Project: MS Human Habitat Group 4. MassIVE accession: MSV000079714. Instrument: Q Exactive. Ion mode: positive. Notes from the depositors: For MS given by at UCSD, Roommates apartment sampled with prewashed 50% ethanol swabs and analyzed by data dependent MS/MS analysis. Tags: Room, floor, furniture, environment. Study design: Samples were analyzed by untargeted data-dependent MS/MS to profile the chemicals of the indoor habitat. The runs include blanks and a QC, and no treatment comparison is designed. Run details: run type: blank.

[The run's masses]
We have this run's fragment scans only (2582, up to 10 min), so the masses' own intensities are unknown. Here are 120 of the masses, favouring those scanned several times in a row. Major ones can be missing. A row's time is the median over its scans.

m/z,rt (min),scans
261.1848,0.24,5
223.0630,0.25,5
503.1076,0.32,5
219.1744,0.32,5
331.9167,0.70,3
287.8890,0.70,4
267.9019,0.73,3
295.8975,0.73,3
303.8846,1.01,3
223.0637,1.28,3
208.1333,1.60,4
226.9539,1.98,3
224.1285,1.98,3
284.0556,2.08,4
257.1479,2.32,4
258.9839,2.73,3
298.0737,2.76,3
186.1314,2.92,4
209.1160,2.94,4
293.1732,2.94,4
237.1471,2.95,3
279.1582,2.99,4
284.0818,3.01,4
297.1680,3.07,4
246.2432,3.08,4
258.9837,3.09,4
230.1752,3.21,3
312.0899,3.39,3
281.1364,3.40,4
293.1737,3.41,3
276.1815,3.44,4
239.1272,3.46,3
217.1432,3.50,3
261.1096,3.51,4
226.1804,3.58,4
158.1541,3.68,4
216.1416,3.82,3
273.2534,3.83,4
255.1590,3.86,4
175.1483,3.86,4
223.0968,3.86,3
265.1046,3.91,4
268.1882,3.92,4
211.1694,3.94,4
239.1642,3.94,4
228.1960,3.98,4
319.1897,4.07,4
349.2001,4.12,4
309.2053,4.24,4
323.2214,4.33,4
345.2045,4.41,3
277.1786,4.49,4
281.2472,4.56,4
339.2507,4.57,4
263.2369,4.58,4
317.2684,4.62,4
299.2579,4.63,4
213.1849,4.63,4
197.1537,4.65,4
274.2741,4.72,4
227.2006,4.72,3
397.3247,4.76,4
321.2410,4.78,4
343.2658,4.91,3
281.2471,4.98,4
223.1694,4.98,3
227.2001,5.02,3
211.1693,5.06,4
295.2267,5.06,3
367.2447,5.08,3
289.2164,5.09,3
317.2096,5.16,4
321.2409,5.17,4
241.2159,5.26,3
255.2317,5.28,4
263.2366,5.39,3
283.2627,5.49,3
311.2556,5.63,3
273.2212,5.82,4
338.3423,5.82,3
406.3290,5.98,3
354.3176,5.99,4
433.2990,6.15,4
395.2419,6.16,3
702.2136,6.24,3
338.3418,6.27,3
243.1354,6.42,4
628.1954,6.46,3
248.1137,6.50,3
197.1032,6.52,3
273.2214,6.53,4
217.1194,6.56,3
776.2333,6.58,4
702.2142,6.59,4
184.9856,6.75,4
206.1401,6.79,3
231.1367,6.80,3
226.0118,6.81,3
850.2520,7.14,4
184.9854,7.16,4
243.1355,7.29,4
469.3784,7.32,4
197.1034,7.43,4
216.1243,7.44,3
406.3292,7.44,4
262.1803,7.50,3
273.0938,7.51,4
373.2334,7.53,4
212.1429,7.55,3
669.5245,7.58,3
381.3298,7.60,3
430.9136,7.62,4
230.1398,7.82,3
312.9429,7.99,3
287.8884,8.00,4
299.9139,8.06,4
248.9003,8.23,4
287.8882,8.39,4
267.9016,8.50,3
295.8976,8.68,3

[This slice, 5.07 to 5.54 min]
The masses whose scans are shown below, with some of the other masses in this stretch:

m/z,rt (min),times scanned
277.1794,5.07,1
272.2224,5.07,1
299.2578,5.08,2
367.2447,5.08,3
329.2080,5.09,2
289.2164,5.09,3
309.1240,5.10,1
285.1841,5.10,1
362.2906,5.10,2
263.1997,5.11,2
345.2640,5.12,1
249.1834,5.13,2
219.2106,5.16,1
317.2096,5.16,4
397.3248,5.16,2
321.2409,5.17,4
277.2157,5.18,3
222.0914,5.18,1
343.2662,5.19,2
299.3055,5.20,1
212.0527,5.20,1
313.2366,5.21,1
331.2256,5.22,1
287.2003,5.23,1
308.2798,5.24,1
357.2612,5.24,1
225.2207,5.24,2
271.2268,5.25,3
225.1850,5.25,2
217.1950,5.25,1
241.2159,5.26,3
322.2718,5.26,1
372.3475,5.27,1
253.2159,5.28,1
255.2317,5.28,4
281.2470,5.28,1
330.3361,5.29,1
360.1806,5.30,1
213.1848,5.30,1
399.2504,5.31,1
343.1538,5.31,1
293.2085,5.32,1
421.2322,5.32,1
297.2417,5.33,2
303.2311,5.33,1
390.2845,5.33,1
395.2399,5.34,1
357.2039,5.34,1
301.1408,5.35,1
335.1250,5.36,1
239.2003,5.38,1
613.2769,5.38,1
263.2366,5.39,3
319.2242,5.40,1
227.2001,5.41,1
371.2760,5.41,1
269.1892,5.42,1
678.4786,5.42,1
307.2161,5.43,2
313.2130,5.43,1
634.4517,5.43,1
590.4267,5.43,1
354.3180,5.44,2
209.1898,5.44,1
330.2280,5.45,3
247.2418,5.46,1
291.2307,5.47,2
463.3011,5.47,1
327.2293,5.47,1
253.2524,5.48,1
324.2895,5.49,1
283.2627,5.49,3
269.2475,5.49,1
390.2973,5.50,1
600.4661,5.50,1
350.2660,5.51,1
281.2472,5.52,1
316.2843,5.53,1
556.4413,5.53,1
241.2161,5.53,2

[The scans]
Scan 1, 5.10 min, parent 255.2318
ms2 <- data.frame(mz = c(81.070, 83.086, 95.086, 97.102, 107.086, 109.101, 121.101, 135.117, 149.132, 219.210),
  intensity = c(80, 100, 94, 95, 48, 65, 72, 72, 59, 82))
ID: Composition C16H31O2+; not identified further.
Peaks: 219.210 = C16H27+ (loss of 2 H2O); 135.117 = C10H15+; 121.101 = C9H13+; 109.101 = C8H13+; 107.086 = C8H11+; 97.102 = C7H13+; 95.086 = C7H11+; 83.086 = C6H11+; 81.070 = C6H9+

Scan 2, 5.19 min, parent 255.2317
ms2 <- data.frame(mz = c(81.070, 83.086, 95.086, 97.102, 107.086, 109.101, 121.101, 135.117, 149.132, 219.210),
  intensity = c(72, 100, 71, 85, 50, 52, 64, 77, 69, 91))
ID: Composition C16H31O2+; not identified further. Class: Fatty Acyls.
Peaks: 219.210 = C16H27+ (loss of 2 H2O); 135.117 = C10H15+; 121.101 = C9H13+; 109.101 = C8H13+; 107.086 = C8H11+; 97.102 = C7H13+; 95.086 = C7H11+; 83.086 = C6H11+; 81.070 = C6H9+

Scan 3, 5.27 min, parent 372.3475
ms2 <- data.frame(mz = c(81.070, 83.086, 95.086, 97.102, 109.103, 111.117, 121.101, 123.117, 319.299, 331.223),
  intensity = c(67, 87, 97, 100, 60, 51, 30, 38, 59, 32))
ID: Composition C22H46NO3+; not identified further.
Peaks: 319.299 = C22H39O+ (loss of 2 H2O + NH3); 123.117 = C9H15+; 121.101 = C9H13+; 111.117 = C8H15+; 97.102 = C7H13+; 95.086 = C7H11+; 83.086 = C6H11+; 81.070 = C6H9+

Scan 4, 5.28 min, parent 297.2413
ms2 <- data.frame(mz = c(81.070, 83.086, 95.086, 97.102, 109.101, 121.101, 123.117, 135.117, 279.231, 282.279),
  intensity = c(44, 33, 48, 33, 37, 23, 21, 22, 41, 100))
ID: Composition C18H33O3+; not identified further.
Peaks: 279.231 = C18H31O2+ (loss of H2O); 135.117 = C10H15+; 123.117 = C9H15+; 121.101 = C9H13+; 109.101 = C8H13+; 97.102 = C7H13+; 95.086 = C7H11+; 83.086 = C6H11+; 81.070 = C6H9+

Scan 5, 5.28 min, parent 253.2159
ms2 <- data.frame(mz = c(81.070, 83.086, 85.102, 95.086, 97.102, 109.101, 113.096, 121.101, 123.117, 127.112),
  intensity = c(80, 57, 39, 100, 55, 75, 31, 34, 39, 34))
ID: Composition C16H29O2+; not identified further. Class: Fatty Acyls.
Peaks: 127.112 = C8H15O+; 123.117 = C9H15+; 121.101 = C9H13+; 113.096 = C7H13O+; 109.101 = C8H13+; 97.102 = C7H13+; 95.086 = C7H11+; 85.102 = C6H13+; 83.086 = C6H11+; 81.070 = C6H9+

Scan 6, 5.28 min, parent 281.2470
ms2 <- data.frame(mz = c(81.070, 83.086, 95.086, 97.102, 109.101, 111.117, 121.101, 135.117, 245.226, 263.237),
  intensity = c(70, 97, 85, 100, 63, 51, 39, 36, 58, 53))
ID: Composition C18H33O2+; not identified further.
Peaks: 263.237 = C18H31O+ (loss of H2O); 245.226 = C18H29+ (loss of 2 H2O); 135.117 = C10H15+; 121.101 = C9H13+; 111.117 = C8H15+; 109.101 = C8H13+; 97.102 = C7H13+; 95.086 = C7H11+; 83.086 = C6H11+; 81.070 = C6H9+

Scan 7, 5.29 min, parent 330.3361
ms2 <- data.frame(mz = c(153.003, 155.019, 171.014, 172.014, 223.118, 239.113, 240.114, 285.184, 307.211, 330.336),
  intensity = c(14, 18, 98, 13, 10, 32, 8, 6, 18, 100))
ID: Ion C20H44NO2+, likely [M+NH4]+ of C20H40O2; structure open. Much of the strong signal is not assigned to this ion.

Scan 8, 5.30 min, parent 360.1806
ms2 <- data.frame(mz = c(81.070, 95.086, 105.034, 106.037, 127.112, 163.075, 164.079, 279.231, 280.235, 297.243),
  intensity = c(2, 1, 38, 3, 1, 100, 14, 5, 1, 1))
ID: [M+NH4]+ of C20H22O5; best candidate, uncertain: Di(propylene glycol) dibenzoate, CC(COCC(C)OC(=O)c1ccccc1)OC(=O)c1ccccc1. Class: Benzene and substituted derivatives.
Peaks: 163.075 = C10H11O2+; 105.034 = C7H5O+
Ranked candidates for C20H22O5 [M+NH4]+: 63% Di(propylene glycol) dibenzoate, CC(COCC(C)OC(=O)c1ccccc1)OC(=O)c1ccccc1; 14% 2-(2-benzoyloxypropoxy)propyl benzoate, CC(COC(=O)c1ccccc1)OCC(C)OC(=O)c1ccccc1; 6% 2-(1-benzoyloxypropan-2-yloxy)propyl benzoate, CC(COC(=O)c1ccccc1)OC(C)COC(=O)c1ccccc1; 4% 3-(3-benzoyloxypropoxy)propyl benzoate, O=C(OCCCOCCCOC(=O)c1ccccc1)c1ccccc1; 13% something else

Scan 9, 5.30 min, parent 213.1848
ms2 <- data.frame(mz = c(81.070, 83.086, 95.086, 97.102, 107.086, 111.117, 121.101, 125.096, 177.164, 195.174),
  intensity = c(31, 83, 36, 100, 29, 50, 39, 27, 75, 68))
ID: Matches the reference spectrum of delta-Tridecalactone. Formula C13H24O2, ion [M+H]+, structure C1(CCCCCCCC)CCCC(=O)O1.
Peaks: 195.174 = C13H23O+ (loss of H2O); 177.164 = C13H21+ (loss of 2 H2O); 125.096 = C8H13O+ (loss of C5H12O); 111.117 = C8H15+; 107.086 = C8H11+; 97.102 = C7H13+; 95.086 = C7H11+; 83.086 = C6H11+; 81.070 = C6H9+

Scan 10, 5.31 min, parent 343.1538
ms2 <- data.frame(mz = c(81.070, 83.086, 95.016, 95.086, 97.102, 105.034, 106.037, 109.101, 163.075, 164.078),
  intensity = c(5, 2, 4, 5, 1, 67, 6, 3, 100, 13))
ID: Appears at about the same time as scan 8, and together they fit one molecule, C20H22O5, as [M+NH4]+ there and [M+H]+ here. The ion is then C20H23O5+.
Peaks: 163.075 = C10H11O2+; 105.034 = C7H5O+; 95.086 = C7H11+; 81.070 = C6H9+

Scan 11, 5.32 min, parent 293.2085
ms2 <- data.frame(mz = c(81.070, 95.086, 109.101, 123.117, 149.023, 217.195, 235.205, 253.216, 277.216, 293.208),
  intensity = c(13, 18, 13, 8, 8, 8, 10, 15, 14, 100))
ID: Ion formula probably C16H30NaO3+. This ion alone may not settle the call.
Peaks: 293.208 = precursor; 253.216 = C16H29O2+ (loss of HNaO); 235.205 = C16H27O+; 217.195 = C16H25+; 123.117 = C9H15+; 109.101 = C8H13+; 95.086 = C7H11+; 81.070 = C6H9+

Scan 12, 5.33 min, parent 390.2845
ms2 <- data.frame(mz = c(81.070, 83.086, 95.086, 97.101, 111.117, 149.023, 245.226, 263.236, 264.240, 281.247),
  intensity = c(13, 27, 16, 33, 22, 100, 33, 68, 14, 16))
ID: Ion C20H40NO6+, likely [M+NH4]+ of C20H36O6; structure open. This scan alone may not settle the call.
Peaks: 281.247 = C18H33O2+; 263.236 = C18H31O+; 245.226 = C18H29+; 149.023 = C8H5O3+; 111.117 = C8H15+; 97.101 = C7H13+; 95.086 = C7H11+; 83.086 = C6H11+; 81.070 = C6H9+

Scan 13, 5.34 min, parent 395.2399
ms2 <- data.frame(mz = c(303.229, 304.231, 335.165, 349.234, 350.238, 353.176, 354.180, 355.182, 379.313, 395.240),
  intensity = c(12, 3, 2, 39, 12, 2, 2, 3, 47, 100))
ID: Comes out with scan 12, and the two masses fit one molecule, C20H36O6, as [M+NH4]+ there and [M+Na]+ here. That would make the ion C20H36NaO6+.

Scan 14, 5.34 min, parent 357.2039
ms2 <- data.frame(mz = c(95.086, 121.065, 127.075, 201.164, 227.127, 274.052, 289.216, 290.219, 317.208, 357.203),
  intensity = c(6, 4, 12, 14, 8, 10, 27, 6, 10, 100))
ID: Composition C20H30NaO4+; not identified further. This ion alone may not settle the call.
Peaks: 357.203 = precursor; 201.164 = C15H21+; 127.075 = C7H11O2+; 121.065 = C8H9O+; 95.086 = C7H11+

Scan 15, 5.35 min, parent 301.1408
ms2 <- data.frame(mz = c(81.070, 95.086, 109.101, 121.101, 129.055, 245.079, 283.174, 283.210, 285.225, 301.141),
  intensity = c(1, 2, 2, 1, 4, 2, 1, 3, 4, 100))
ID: Ion formula probably C16H22NaO4+. This scan alone may not settle the call.

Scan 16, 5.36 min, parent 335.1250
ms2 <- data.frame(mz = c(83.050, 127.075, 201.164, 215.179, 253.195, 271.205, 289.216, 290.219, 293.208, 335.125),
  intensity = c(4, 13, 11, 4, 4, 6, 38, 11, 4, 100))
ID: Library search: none. No formula scored well. Low-mass fragments fit 83.050 C5H7O+.

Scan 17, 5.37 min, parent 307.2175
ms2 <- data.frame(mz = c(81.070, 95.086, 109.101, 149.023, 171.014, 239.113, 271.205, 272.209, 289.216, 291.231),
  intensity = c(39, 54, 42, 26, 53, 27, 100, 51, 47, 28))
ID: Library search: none. No formula scored well. Low-mass fragments fit 109.101 C8H13+, 95.086 C7H11+, 81.070 C6H9+.

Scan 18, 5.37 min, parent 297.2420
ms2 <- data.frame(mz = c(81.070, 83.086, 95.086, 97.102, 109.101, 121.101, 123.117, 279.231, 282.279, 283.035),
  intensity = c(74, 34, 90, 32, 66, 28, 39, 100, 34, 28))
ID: Composition C18H33O3+; not identified further.
Peaks: 279.231 = C18H31O2+ (loss of H2O); 123.117 = C9H15+; 121.101 = C9H13+; 109.101 = C8H13+; 97.102 = C7H13+; 95.086 = C7H11+; 83.086 = C6H11+; 81.070 = C6H9+

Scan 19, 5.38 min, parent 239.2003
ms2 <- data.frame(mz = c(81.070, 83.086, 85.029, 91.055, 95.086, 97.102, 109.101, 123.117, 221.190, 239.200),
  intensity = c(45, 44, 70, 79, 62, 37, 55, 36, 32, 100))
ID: Composition C15H27O2+; not identified further.
Peaks: 239.200 = precursor; 221.190 = C15H25O+ (loss of H2O); 123.117 = C9H15+; 109.101 = C8H13+; 97.102 = C7H13+; 95.086 = C7H11+; 91.055 = C7H7+; 85.029 = C4H5O2+; 83.086 = C6H11+; 81.070 = C6H9+

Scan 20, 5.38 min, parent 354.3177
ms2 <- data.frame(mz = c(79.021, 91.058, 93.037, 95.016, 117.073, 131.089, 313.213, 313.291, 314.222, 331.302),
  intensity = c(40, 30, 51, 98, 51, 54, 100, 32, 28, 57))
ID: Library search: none. No formula scored well.

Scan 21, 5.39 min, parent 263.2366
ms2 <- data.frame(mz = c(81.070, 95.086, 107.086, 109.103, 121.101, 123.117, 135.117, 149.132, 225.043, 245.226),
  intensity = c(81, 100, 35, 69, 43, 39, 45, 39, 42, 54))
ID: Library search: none. No formula scored well. Mass differences fit H2O to 245.226. Low-mass fragments fit 149.132 C11H17+, 135.117 C10H15+, 123.117 C9H15+, 121.101 C9H13+, 107.086 C8H11+, 95.086 C7H11+, 81.070 C6H9+.

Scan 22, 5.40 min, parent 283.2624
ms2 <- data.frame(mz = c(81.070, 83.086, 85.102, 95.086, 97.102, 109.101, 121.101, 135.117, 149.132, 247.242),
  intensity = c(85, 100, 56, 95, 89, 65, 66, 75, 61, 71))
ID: Ion C18H35O2+, likely [M+H]+ of C18H34O2; structure open.
Peaks: 247.242 = C18H31+ (loss of 2 H2O); 149.132 = C11H17+; 135.117 = C10H15+; 121.101 = C9H13+; 109.101 = C8H13+; 97.102 = C7H13+; 95.086 = C7H11+; 85.102 = C6H13+; 83.086 = C6H11+; 81.070 = C6H9+

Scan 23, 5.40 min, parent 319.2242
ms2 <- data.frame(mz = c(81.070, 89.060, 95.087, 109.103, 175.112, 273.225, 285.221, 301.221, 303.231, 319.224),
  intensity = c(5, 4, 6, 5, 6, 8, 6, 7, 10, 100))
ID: Composition C18H32NaO3+; not identified further. This ion alone may not settle the call.

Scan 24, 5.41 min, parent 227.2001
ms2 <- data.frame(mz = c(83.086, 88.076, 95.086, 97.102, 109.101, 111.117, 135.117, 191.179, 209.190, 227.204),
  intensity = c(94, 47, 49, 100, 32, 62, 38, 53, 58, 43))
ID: Ion C14H27O2+, likely [M+H]+ of C14H26O2; structure open.
Peaks: 227.204 = precursor; 209.190 = C14H25O+ (loss of H2O); 191.179 = C14H23+ (loss of 2 H2O); 111.117 = C8H15+; 109.101 = C8H13+; 97.102 = C7H13+; 95.086 = C7H11+; 83.086 = C6H11+
Ranked candidates: 22% delta-Tetradecalactone, CCCCCCCCCC1CCCC(=O)O1 as [M+H]+; 7% gamma-Tetradecalactone, CCCCCCCCCCC1CCC(=O)O1 as [M+H]+; 6% hydroxytetradecanoate, CCCCCCCCCCCC(O)CC(=O)O as [M+H-H2O]+; 65% something else

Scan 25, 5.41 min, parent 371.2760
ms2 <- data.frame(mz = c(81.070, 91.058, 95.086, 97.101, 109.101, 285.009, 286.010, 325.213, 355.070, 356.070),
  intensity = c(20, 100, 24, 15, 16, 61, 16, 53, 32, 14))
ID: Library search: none. No formula scored well. Low-mass fragments fit 109.101 C8H13+, 97.101 C7H13+, 95.086 C7H11+, 81.070 C6H9+.

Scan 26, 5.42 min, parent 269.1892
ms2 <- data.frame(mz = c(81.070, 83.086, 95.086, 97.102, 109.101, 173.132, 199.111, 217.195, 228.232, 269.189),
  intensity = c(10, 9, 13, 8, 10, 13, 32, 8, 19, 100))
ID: Ion formula probably C19H25O+. This scan alone may not settle the call.
Peaks: 269.189 = precursor; 199.111 = C14H15O+ (loss of C5H10); 173.132 = C13H17+ (loss of C6H8O); 109.101 = C8H13+; 97.102 = C7H13+; 95.086 = C7H11+; 83.086 = C6H11+; 81.070 = C6H9+

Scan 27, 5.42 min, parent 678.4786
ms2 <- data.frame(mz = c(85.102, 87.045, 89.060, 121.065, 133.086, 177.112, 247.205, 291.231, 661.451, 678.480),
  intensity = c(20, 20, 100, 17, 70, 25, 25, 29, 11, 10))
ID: [M+NH4]+ of C35H64O11; a weak lead is CCCCCCCCCc1ccc(OCCOCCOCCOCCOCCOCCOCCOCCOCCOCCO)cc1 or something close to it.
Peaks: 678.480 = precursor; 661.451 = C35H65O11+ (loss of NH3); 291.231 = C19H31O2+; 247.205 = C17H27O+; 177.112 = C8H17O4+; 133.086 = C6H13O3+; 121.065 = C8H9O+; 89.060 = C4H9O2+; 87.045 = C4H7O2+; 85.102 = C6H13+
Ranked candidates for C35H64O11 [M+NH4]+: 18% CCCCCCCCCc1ccc(OCCOCCOCCOCCOCCOCCOCCOCCOCCOCCO)cc1; 14% CCCCCCC(C)(C)c1ccc(OCCOCCOCCOCCOCCOCCOCCOCCOCCOCCO)cc1; 6% CC(C)CC(C)CC(C)c1ccc(OCCOCCOCCOCCOCCOCCOCCOCCOCCOCCO)cc1; 62% something else

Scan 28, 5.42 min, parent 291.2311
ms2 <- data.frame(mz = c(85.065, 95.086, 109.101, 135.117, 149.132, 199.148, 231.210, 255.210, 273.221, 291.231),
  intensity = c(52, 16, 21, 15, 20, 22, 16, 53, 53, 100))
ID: Composition C19H31O2+; not identified further.
Peaks: 291.231 = precursor; 273.221 = C19H29O+ (loss of H2O); 255.210 = C19H27+ (loss of 2 H2O); 231.210 = C17H27+ (loss of C2H4O2); 149.132 = C11H17+; 135.117 = C10H15+; 109.101 = C8H13+; 95.086 = C7H11+; 85.065 = C5H9O+

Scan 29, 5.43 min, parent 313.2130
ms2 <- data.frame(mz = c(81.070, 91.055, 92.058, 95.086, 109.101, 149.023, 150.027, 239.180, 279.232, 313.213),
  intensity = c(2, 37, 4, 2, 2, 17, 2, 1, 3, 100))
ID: Ion formula probably C19H30NaO2+. This ion alone may not settle the call.
Peaks: 313.213 = precursor; 109.101 = C8H13+; 95.086 = C7H11+; 91.055 = C7H7+; 81.070 = C6H9+

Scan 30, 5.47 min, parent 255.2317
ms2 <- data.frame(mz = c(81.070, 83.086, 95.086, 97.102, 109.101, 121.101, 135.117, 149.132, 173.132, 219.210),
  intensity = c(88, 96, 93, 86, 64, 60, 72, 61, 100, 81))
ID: Composition C16H31O2+; not identified further.
Peaks: 219.210 = C16H27+ (loss of 2 H2O); 135.117 = C10H15+; 121.101 = C9H13+; 109.101 = C8H13+; 97.102 = C7H13+; 95.086 = C7H11+; 83.086 = C6H11+; 81.070 = C6H9+

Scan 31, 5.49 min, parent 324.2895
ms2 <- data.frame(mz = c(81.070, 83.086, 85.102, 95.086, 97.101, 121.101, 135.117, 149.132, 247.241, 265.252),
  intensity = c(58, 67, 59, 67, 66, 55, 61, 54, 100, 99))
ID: Composition C20H38NO2+; not identified further.
Peaks: 265.252 = C18H33O+ (loss of C2H5NO); 247.241 = C18H31+ (loss of C2H7NO2); 149.132 = C11H17+; 135.117 = C10H15+; 121.101 = C9H13+; 97.101 = C7H13+; 95.086 = C7H11+; 85.102 = C6H13+; 83.086 = C6H11+; 81.070 = C6H9+

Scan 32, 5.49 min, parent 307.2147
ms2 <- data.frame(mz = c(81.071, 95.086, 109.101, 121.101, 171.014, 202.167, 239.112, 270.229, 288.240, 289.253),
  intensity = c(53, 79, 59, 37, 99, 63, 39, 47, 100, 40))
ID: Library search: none. No formula scored well. Low-mass fragments fit 121.101 C9H13+, 109.101 C8H13+, 95.086 C7H11+.

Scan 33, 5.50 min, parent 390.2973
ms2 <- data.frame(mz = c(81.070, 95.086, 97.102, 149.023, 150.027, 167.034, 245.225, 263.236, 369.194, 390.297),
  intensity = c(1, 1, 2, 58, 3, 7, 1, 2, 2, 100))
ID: Composition C22H41NNaO3+; not identified further. This ion alone may not settle the call.

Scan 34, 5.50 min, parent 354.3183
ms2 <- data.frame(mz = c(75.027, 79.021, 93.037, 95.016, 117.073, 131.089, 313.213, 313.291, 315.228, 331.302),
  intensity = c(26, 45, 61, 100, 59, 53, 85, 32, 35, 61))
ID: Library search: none. No formula scored well.

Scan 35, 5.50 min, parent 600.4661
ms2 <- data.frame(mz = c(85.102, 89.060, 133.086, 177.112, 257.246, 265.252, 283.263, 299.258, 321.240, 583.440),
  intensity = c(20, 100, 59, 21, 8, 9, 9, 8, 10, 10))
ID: Level 3: C30H62O10 | [M+NH4]+ | Polidocanol or isomer | CCCCCCCCCCCCOCCOCCOCCOCCOCCOCCOCCOCCOCCO Chain isomers are possible.
Peaks: 583.440 = C30H63O10+ (loss of NH3); 177.112 = C8H17O4+; 133.086 = C6H13O3+; 89.060 = C4H9O2+; 85.102 = C6H13+

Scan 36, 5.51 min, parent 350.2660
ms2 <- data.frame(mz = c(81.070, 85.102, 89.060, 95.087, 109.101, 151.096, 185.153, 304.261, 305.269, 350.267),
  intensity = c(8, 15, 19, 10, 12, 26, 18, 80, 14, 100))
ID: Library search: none. No formula scored well. Mass differences fit CH2O2 to 304.261. Low-mass fragments fit 109.101 C8H13+, 89.060 C4H9O2+, 85.102 C6H13+, 81.070 C6H9+. Commonly read as 89.060 (polyethylene glycol unit), though other structures fit.

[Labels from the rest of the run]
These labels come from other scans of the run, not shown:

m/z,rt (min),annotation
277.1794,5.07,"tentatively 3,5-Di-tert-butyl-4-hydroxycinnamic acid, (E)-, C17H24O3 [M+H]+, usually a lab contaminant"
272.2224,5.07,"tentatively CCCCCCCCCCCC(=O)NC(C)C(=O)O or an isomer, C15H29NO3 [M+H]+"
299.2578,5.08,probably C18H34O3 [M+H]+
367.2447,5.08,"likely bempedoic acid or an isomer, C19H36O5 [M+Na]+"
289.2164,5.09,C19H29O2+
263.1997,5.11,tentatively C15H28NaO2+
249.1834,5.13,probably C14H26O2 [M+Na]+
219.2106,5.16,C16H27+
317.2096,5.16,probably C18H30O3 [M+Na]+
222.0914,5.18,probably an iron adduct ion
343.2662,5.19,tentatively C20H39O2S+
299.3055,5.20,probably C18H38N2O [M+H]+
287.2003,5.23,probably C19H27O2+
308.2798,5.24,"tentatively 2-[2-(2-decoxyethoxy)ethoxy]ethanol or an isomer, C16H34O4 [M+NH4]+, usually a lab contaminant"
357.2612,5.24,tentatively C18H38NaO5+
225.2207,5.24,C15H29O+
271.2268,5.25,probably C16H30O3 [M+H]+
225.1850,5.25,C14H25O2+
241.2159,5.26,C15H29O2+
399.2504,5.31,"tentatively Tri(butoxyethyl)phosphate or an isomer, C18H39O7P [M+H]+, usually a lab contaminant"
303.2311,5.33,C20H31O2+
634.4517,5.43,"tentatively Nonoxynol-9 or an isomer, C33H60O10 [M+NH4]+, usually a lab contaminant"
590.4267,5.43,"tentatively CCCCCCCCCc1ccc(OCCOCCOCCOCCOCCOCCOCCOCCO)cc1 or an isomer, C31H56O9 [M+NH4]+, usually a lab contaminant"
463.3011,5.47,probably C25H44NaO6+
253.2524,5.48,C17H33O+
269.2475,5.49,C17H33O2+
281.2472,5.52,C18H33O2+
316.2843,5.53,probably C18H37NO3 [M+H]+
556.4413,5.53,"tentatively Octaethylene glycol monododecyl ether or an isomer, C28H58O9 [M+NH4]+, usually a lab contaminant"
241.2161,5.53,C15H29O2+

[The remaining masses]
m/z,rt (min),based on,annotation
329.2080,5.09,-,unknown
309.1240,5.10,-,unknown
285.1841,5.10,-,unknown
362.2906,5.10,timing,probably [M+NH4]+ of the molecule that gives 367.2447 (likely bempedoic acid or an isomer)
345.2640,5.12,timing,probably [M+H]+ of the molecule that gives 367.2447 (likely bempedoic acid or an isomer)
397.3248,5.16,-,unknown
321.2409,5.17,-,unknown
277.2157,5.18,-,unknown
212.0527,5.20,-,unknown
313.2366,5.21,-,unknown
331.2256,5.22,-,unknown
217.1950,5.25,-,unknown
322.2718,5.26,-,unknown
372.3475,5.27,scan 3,C22H46NO3+
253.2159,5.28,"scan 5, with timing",probably [M+H-H2O]+ of the molecule that gives 271.2268 (C16H30O3)
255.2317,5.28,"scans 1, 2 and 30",C16H31O2+
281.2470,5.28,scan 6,C18H33O2+
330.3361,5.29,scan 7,probably C20H40O2 [M+NH4]+ (the spectrum may be mixed)
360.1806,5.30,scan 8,"tentatively Di(propylene glycol) dibenzoate, C20H22O5 [M+NH4]+, usually a lab contaminant"
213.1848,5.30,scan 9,"putatively delta-Tridecalactone, C13H24O2 [M+H]+"
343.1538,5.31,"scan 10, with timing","probably [M+H]+ of the molecule that gives 360.1806 (tentatively Di(propylene glycol) dibenzoate), usually a lab contaminant"
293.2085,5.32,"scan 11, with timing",probably [M+Na]+ of the molecule that gives 271.2268 (C16H30O3)
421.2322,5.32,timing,"probably [M+Na]+ of the molecule that gives 399.2504 (tentatively Tri(butoxyethyl)phosphate or an isomer), usually a lab contaminant"
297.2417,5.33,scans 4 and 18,C18H33O3+
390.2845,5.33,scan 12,probably C20H36O6 [M+NH4]+
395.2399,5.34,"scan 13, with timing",probably [M+Na]+ of the molecule that gives 390.2845 (C20H36O6)
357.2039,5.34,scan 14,probably C20H30NaO4+
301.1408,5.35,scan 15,tentatively C16H22NaO4+
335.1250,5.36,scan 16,unknown
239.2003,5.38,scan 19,C15H27O2+
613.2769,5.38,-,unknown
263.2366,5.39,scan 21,unknown
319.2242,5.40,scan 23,probably C18H32NaO3+
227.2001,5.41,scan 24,probably C14H26O2 [M+H]+
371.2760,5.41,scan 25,unknown
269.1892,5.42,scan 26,tentatively C19H25O+
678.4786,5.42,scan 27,"tentatively CCCCCCCCCc1ccc(OCCOCCOCCOCCOCCOCCOCCOCCOCCOCCO)cc1 or an isomer, C35H64O11 [M+NH4]+, usually a lab contaminant"
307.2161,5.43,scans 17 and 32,unknown
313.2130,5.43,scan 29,tentatively C19H30NaO2+
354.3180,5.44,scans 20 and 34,unknown
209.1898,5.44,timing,probably [M+H-H2O]+ of the molecule that gives 227.2001 (C14H26O2)
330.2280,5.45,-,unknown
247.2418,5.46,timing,probably [M+H-2H2O]+ of the molecule that gives 283.2627 (C18H34O2)
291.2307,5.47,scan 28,C19H31O2+
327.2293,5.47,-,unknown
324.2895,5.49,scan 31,C20H38NO2+
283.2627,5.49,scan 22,probably C18H34O2 [M+H]+
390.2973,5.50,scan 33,probably C22H41NNaO3+
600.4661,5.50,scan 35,"tentatively Polidocanol or an isomer, C30H62O10 [M+NH4]+, usually a lab contaminant"
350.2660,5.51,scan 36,unknown

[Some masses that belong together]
- At 5.08 min, 3 masses probably come from one molecule, likely bempedoic acid or an isomer (C19H36O5): 367.2447 [M+Na]+, 345.2640 [M+H]+ and 362.2906 [M+NH4]+.
- At 5.25 min, 3 masses probably come from one molecule, C16H30O3: 271.2268 [M+H]+, 293.2085 [M+Na]+ and 253.2159 [M+H-H2O]+.
- At 5.30 min, 2 masses probably come from one molecule, tentatively Di(propylene glycol) dibenzoate (C20H22O5), usually a lab contaminant: 360.1806 [M+NH4]+ and 343.1538 [M+H]+.
- At 5.31 min, 2 masses probably come from one molecule, tentatively Tri(butoxyethyl)phosphate or an isomer (C18H39O7P), usually a lab contaminant: 399.2504 [M+H]+ and 421.2322 [M+Na]+.
- At 5.33 min, 2 masses probably come from one molecule, C20H36O6: 390.2845 [M+NH4]+ and 395.2399 [M+Na]+.
- At 5.41 min, 2 masses probably come from one molecule, C14H26O2: 227.2001 [M+H]+ and 209.1898 [M+H-H2O]+.
- At 5.49 min, 2 masses probably come from one molecule, C18H34O2: 283.2627 [M+H]+ and 247.2418 [M+H-2H2O]+.